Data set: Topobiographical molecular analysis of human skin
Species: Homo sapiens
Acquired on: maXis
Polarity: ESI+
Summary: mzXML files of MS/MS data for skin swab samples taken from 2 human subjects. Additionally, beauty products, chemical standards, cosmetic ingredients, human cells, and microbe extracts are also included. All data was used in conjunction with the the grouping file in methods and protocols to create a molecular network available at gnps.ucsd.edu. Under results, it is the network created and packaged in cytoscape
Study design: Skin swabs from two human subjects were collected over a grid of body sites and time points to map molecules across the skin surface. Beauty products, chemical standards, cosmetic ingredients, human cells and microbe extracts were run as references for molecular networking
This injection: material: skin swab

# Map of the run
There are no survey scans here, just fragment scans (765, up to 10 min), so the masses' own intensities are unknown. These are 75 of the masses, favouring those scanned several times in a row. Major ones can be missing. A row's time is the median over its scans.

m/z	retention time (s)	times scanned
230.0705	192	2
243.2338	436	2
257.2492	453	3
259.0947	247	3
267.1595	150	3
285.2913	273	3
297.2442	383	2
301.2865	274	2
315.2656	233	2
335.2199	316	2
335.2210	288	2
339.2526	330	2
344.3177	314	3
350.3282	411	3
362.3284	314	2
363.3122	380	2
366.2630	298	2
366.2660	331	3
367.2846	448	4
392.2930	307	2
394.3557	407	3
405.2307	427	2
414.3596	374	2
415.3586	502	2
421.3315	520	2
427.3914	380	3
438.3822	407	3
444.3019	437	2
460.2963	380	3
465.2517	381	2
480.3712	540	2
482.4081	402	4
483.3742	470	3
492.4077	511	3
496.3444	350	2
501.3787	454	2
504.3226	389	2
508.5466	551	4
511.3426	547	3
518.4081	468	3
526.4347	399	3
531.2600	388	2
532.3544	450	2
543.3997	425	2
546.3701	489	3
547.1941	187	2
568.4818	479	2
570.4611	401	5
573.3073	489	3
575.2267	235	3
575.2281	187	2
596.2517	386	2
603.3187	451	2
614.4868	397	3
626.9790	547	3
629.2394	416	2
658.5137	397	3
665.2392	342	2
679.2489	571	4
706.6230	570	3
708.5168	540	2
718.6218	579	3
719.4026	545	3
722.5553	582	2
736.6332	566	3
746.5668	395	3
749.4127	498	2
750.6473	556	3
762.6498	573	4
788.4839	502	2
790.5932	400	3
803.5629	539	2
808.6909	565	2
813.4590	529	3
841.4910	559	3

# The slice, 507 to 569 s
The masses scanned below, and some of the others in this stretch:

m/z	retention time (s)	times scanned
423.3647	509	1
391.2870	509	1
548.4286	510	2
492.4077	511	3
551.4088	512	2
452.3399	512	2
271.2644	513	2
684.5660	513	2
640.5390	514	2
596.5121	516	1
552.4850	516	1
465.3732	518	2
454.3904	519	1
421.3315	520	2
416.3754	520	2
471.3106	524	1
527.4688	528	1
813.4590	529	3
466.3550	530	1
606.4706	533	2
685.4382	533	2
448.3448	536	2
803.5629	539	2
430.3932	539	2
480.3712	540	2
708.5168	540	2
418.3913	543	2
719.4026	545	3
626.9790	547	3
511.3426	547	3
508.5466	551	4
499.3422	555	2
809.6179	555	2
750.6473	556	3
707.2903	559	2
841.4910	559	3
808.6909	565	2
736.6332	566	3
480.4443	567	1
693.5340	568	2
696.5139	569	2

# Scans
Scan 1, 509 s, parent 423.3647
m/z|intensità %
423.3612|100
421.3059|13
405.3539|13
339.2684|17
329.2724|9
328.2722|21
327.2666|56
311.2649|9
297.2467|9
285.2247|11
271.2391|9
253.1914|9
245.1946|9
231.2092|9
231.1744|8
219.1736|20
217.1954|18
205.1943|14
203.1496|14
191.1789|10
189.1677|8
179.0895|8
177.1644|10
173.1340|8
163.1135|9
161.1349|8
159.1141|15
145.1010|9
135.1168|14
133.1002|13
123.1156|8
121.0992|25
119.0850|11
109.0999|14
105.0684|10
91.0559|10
Ion formula probably C30H47O+. A better scan would help confirm this. Estimated probability 0.75.
Fragment ions: m/z 105.0684 C8H9+; m/z 109.0999 C8H13+; m/z 119.0850 C9H11+; m/z 121.0992 C9H13+; m/z 123.1156 C9H15+; m/z 133.1002 C10H13+; m/z 135.1168 C10H15+; m/z 145.1010 C11H13+; m/z 159.1141 C12H15+; m/z 177.1644 C13H21+; m/z 191.1789 C14H23+; m/z 205.1943 C15H25+; m/z 217.1954 C16H25+; m/z 219.1736 C15H23O+; m/z 231.1744 C16H23O+ loss of C14H24; m/z 231.2092 C17H27+ loss of C13H20O; m/z 253.1914 C19H25+ loss of C11H22O; m/z 271.2391 C20H31+ loss of C10H16O; m/z 327.2666 C23H35O+ loss of C7H12; m/z 339.2684 C24H35O+ loss of C6H12; m/z 405.3539 C30H45+ loss of H2O; m/z 423.3612 precursor

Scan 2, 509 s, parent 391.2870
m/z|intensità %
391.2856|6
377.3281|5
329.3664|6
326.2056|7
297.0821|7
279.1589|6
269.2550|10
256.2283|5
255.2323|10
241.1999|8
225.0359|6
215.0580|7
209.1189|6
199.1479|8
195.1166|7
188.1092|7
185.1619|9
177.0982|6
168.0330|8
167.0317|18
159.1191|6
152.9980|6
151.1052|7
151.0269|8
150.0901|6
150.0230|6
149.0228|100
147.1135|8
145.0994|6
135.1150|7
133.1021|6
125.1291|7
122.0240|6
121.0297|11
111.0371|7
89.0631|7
Ion C24H39O4+, likely [M+H]+ of C24H38O4; structure open. Estimated probability 0.87. Likely class: Benzene and substituted derivatives.
Fragment ions: m/z 133.1021 C10H13+; m/z 135.1150 C10H15+; m/z 145.0994 C11H13+; m/z 149.0228 C8H5O3+; m/z 167.0317 C8H7O4+; m/z 195.1166 C15H15+; m/z 199.1479 C15H19+ loss of C9H20O4; m/z 255.2323 C16H31O2+ loss of C8H8O2; m/z 279.1589 C16H23O4+ loss of C8H16; m/z 391.2856 precursor

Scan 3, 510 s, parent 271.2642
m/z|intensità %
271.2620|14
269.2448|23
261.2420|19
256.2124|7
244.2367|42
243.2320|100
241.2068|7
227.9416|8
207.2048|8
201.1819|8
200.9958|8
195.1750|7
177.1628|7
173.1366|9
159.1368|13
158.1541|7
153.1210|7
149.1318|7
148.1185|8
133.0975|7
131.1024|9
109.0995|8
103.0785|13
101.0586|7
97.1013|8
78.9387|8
Ion C17H35O2+, likely [M+H]+ of C17H34O2; structure open. Estimated probability 0.84. Likely class: Fatty Acyls.
Possible structures for C17H34O2 [M+H]+ (probability): 0.38 Ethyl pentadecanoate, CCCCCCCCCCCCCCC(=O)OCC; 0.62 other
Fragment ions: m/z 97.1013 C7H13+ loss of C10H22O2; m/z 101.0586 C5H9O2+ loss of C12H26; m/z 109.0995 C8H13+; m/z 149.1318 C11H17+; m/z 159.1368 C9H19O2+ loss of C8H16; m/z 201.1819 C12H25O2+ loss of C5H10; m/z 243.2320 C15H31O2+ loss of C2H4; m/z 271.2620 precursor

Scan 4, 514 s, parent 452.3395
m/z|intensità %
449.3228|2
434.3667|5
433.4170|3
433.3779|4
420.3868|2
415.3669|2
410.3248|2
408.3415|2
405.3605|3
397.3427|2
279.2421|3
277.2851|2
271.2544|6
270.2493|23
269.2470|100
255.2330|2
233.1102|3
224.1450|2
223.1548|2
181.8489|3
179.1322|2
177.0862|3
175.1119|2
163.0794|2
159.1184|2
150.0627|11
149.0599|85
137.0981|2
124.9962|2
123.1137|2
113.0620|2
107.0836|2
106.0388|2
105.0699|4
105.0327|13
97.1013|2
Ion C26H46NO5+, likely [M+NH4]+ of C26H42O5; structure open. Estimated probability 0.82.
Possible structures for C26H42O5 [M+NH4]+ (probability): 0.08 CCCCCCCCCCCCCCC(=O)OCCOCCOC(=O)c1ccccc1 (in silico); 0.03 CCCCCCCCCCCCCC(=O)OCC(C)OCCOC(=O)c1ccccc1 (in silico); 0.89 other
Fragment ions: m/z 105.0327 C7H5O+; m/z 149.0599 C9H9O2+; m/z 269.2470 C17H33O2+ loss of C9H13NO3

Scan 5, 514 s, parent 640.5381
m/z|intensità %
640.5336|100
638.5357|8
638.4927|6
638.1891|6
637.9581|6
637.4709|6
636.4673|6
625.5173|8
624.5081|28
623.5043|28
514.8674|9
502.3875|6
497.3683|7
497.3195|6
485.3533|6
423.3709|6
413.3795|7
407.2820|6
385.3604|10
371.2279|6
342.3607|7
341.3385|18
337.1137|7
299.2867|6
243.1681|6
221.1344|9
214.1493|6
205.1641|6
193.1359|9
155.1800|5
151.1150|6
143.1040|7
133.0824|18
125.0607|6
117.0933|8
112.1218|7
Ion formula probably C34H74NO9+. A better scan would help confirm this.

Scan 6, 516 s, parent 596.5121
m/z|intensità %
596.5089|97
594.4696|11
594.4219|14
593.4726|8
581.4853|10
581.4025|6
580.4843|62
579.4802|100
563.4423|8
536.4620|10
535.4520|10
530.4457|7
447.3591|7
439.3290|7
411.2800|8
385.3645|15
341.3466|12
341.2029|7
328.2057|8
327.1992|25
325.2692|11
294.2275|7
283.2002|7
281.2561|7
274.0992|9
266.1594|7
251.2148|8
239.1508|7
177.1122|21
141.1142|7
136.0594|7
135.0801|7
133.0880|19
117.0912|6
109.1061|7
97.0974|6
Ion C32H70NO8+, likely [M+NH4]+ of C32H66O8; structure open. Estimated probability 0.90. Likely class: Organooxygen compounds. A better scan would help confirm this.
Possible structures for C32H66O8 [M+NH4]+ (probability): 0.42 CCCCCCCCCCCCCCCCCCOCCOCCOCCOCCOCCOCCOCCO; 0.58 other
Fragment ions: m/z 117.0912 C6H13O2+; m/z 135.0801 C9H11O+; m/z 266.1594 C11H24NO6+; m/z 294.2275 C14H32NO5+; m/z 325.2692 C20H37O3+; m/z 327.1992 C14H31O8+; m/z 439.3290 C22H47O8+ loss of C10H23N; m/z 535.4520 C30H63O7+ loss of C2H7NO; m/z 579.4802 C32H67O8+ loss of NH3; m/z 596.5089 precursor

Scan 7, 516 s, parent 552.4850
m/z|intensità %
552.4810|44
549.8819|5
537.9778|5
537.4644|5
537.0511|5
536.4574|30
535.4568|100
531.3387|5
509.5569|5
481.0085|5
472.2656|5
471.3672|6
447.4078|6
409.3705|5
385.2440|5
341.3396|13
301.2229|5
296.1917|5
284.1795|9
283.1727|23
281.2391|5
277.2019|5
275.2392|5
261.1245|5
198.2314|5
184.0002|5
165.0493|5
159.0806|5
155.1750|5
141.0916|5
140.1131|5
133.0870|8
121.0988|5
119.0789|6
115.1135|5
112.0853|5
Ion C30H66NO7+, likely [M+NH4]+ of C30H62O7; structure open. Estimated probability 0.87. Likely class: Organooxygen compounds. A better scan would help confirm this.
Possible structures for C30H62O7 [M+NH4]+ (probability): 0.39 CCCCCCCCCCCCCCCCCCOCCOCCOCCOCCOCCOCCO; 0.61 other
Fragment ions: m/z 121.0988 C9H13+; m/z 141.0916 C8H13O2+; m/z 159.0806 C11H11O+; m/z 283.1727 C12H27O7+; m/z 535.4568 C30H63O7+ loss of NH3; m/z 552.4810 precursor

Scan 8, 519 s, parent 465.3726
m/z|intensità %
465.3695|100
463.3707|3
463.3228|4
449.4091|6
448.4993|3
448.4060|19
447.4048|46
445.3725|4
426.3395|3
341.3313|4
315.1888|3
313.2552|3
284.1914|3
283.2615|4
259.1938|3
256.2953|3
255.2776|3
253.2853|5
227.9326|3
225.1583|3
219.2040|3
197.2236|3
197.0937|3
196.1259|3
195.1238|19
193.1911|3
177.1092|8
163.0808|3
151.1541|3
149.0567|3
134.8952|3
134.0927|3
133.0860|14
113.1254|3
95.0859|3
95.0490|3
Ion formula probably C30H50NaO2+. This ion alone may not settle the call.

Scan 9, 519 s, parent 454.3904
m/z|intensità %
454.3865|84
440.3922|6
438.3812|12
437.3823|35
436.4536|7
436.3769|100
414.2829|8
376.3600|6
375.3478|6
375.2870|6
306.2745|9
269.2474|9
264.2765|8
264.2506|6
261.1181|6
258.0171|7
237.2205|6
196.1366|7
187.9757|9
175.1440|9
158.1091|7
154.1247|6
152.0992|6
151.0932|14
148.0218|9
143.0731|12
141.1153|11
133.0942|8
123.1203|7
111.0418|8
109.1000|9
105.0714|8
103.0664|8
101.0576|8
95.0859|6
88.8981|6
Ion formula probably C27H52NO4+. Estimated probability 0.60.
Fragment ions: m/z 95.0859 C7H11+; m/z 101.0576 C5H9O2+; m/z 109.1000 C8H13+; m/z 111.0418 C6H7O2+; m/z 237.2205 C16H29O+; m/z 269.2474 C17H33O2+ loss of C10H19NO2; m/z 306.2745 C20H36NO+ loss of C7H16O3; m/z 436.3769 C27H50NO3+ loss of H2O; m/z 454.3865 precursor

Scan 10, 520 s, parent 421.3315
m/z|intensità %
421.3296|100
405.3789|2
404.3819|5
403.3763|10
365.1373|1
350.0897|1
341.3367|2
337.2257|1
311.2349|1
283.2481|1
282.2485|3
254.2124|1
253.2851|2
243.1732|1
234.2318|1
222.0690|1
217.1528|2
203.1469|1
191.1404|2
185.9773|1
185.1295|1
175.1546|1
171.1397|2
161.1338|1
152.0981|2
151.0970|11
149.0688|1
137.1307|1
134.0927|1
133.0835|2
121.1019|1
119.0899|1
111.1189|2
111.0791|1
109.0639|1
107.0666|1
Ion formula probably C24H46NaO4+. This ion alone may not settle the call.

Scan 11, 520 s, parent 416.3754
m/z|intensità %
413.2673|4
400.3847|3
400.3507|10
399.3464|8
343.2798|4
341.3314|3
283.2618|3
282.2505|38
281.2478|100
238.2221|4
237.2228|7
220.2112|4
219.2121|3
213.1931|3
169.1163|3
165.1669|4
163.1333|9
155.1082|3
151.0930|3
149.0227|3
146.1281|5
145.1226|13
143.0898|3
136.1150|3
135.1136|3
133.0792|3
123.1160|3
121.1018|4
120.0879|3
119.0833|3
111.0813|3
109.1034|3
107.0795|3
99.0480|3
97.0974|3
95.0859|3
Ion C24H50NO4+, likely [M+NH4]+ of C24H46O4; structure open. Much of the strong signal is not assigned to this ion.

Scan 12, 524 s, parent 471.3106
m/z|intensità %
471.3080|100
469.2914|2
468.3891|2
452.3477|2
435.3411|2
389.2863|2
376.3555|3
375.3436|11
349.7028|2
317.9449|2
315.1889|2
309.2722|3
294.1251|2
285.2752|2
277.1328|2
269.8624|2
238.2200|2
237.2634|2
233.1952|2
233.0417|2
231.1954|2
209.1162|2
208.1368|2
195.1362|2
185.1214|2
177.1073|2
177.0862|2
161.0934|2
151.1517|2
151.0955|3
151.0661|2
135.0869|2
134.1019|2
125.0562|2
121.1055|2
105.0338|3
Ion formula probably C27H44NaO5+. This ion alone may not settle the call.

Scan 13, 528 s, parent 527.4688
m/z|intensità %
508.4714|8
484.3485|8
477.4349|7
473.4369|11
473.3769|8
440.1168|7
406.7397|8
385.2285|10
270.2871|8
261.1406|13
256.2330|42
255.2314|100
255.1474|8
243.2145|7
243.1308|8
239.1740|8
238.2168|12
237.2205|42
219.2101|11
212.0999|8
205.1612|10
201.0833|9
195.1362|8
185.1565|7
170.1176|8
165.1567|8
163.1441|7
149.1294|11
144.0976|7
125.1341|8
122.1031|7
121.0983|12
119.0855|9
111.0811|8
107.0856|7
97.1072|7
Ion formula probably C32H63O5+. Estimated probability 0.63.
Fragment ions: m/z 107.0856 C8H11+; m/z 111.0811 C7H11O+; m/z 119.0855 C9H11+; m/z 195.1362 C12H19O2+; m/z 219.2101 C16H27+; m/z 237.2205 C16H29O+; m/z 255.2314 C16H31O2+; m/z 473.4369 C32H57O2+ loss of 3 H2O

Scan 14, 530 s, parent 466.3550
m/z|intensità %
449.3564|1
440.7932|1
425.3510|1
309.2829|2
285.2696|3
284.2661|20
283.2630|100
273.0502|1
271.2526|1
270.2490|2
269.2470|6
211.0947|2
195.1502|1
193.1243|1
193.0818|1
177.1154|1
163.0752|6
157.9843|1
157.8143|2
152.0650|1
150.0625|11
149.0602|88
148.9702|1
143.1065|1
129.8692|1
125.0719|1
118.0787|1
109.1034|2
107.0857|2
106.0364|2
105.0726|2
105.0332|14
[M+NH4]+ of C27H44O5; probably 2-(2-hexadecanoyloxyethoxy)ethyl benzoate, CCCCCCCCCCCCCCCC(=O)OCCOCCOC(=O)c1ccccc1 or a near isomer. Estimated probability 0.77. Likely class: Benzene and substituted derivatives.
Fragment ions: m/z 105.0332 C7H5O+; m/z 149.0602 C9H9O2+; m/z 163.0752 C10H11O2+; m/z 269.2470 C17H33O2+ loss of C10H15NO3; m/z 283.2630 C18H35O2+ loss of C9H13NO3

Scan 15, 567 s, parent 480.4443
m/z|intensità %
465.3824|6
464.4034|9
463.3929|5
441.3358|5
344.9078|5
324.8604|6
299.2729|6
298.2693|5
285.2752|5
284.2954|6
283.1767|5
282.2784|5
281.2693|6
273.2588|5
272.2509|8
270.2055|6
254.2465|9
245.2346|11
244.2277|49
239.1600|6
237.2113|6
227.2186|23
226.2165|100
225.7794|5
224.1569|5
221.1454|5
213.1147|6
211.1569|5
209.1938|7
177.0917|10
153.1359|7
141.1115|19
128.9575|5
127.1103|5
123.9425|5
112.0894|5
Ion formula probably C30H58NO3+. A better scan would help confirm this. Estimated probability 0.85.
Fragment ions: m/z 127.1103 C8H15O+; m/z 177.0917 C11H13O2+; m/z 226.2165 C14H28NO+; m/z 239.1600 C14H23O3+; m/z 244.2277 C14H30NO2+; m/z 254.2465 C16H32NO+; m/z 270.2055 C15H28NO3+; m/z 282.2784 C18H36NO+ loss of C12H22O2; m/z 284.2954 C18H38NO+ loss of C12H20O2; m/z 285.2752 C18H37O2+ loss of C12H21NO; m/z 298.2693 C18H36NO2+ loss of C12H22O; m/z 464.4034 C29H54NO3+ loss of CH4

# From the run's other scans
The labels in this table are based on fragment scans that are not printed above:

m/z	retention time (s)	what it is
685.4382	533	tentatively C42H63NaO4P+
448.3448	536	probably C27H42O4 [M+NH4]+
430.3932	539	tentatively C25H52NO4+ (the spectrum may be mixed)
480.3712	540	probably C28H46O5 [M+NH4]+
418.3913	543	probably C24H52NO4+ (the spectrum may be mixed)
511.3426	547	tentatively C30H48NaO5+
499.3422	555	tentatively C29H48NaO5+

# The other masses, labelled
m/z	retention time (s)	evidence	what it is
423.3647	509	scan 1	tentatively C30H47O+
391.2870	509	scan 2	probably C24H38O4 [M+H]+
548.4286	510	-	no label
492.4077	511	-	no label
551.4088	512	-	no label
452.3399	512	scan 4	probably C26H42O5 [M+NH4]+
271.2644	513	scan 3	probably C17H34O2 [M+H]+
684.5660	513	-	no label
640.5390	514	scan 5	tentatively C34H74NO9+
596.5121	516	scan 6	probably C32H66O8 [M+NH4]+
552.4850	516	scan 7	probably C30H62O7 [M+NH4]+
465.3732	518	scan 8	tentatively C30H50NaO2+
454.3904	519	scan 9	tentatively C27H52NO4+
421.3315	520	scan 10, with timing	probably [M+Na]+ of the molecule that gives 416.3754 (C24H46O4)
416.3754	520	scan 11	probably C24H46O4 [M+NH4]+ (the spectrum may be mixed)
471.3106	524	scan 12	tentatively C27H44NaO5+
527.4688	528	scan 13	tentatively C32H63O5+
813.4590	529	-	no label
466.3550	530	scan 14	likely 2-(2-hexadecanoyloxyethoxy)ethyl benzoate or an isomer, C27H44O5 [M+NH4]+, usually a lab contaminant
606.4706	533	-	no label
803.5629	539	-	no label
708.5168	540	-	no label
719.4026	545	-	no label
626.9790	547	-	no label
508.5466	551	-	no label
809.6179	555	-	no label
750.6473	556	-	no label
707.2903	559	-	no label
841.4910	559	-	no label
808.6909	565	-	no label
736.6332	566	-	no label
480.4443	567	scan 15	tentatively C30H58NO3+
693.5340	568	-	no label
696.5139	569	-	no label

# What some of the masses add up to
- At 520 s, 2 masses probably come from one molecule, C24H46O4: 416.3754 [M+NH4]+ and 421.3315 [M+Na]+.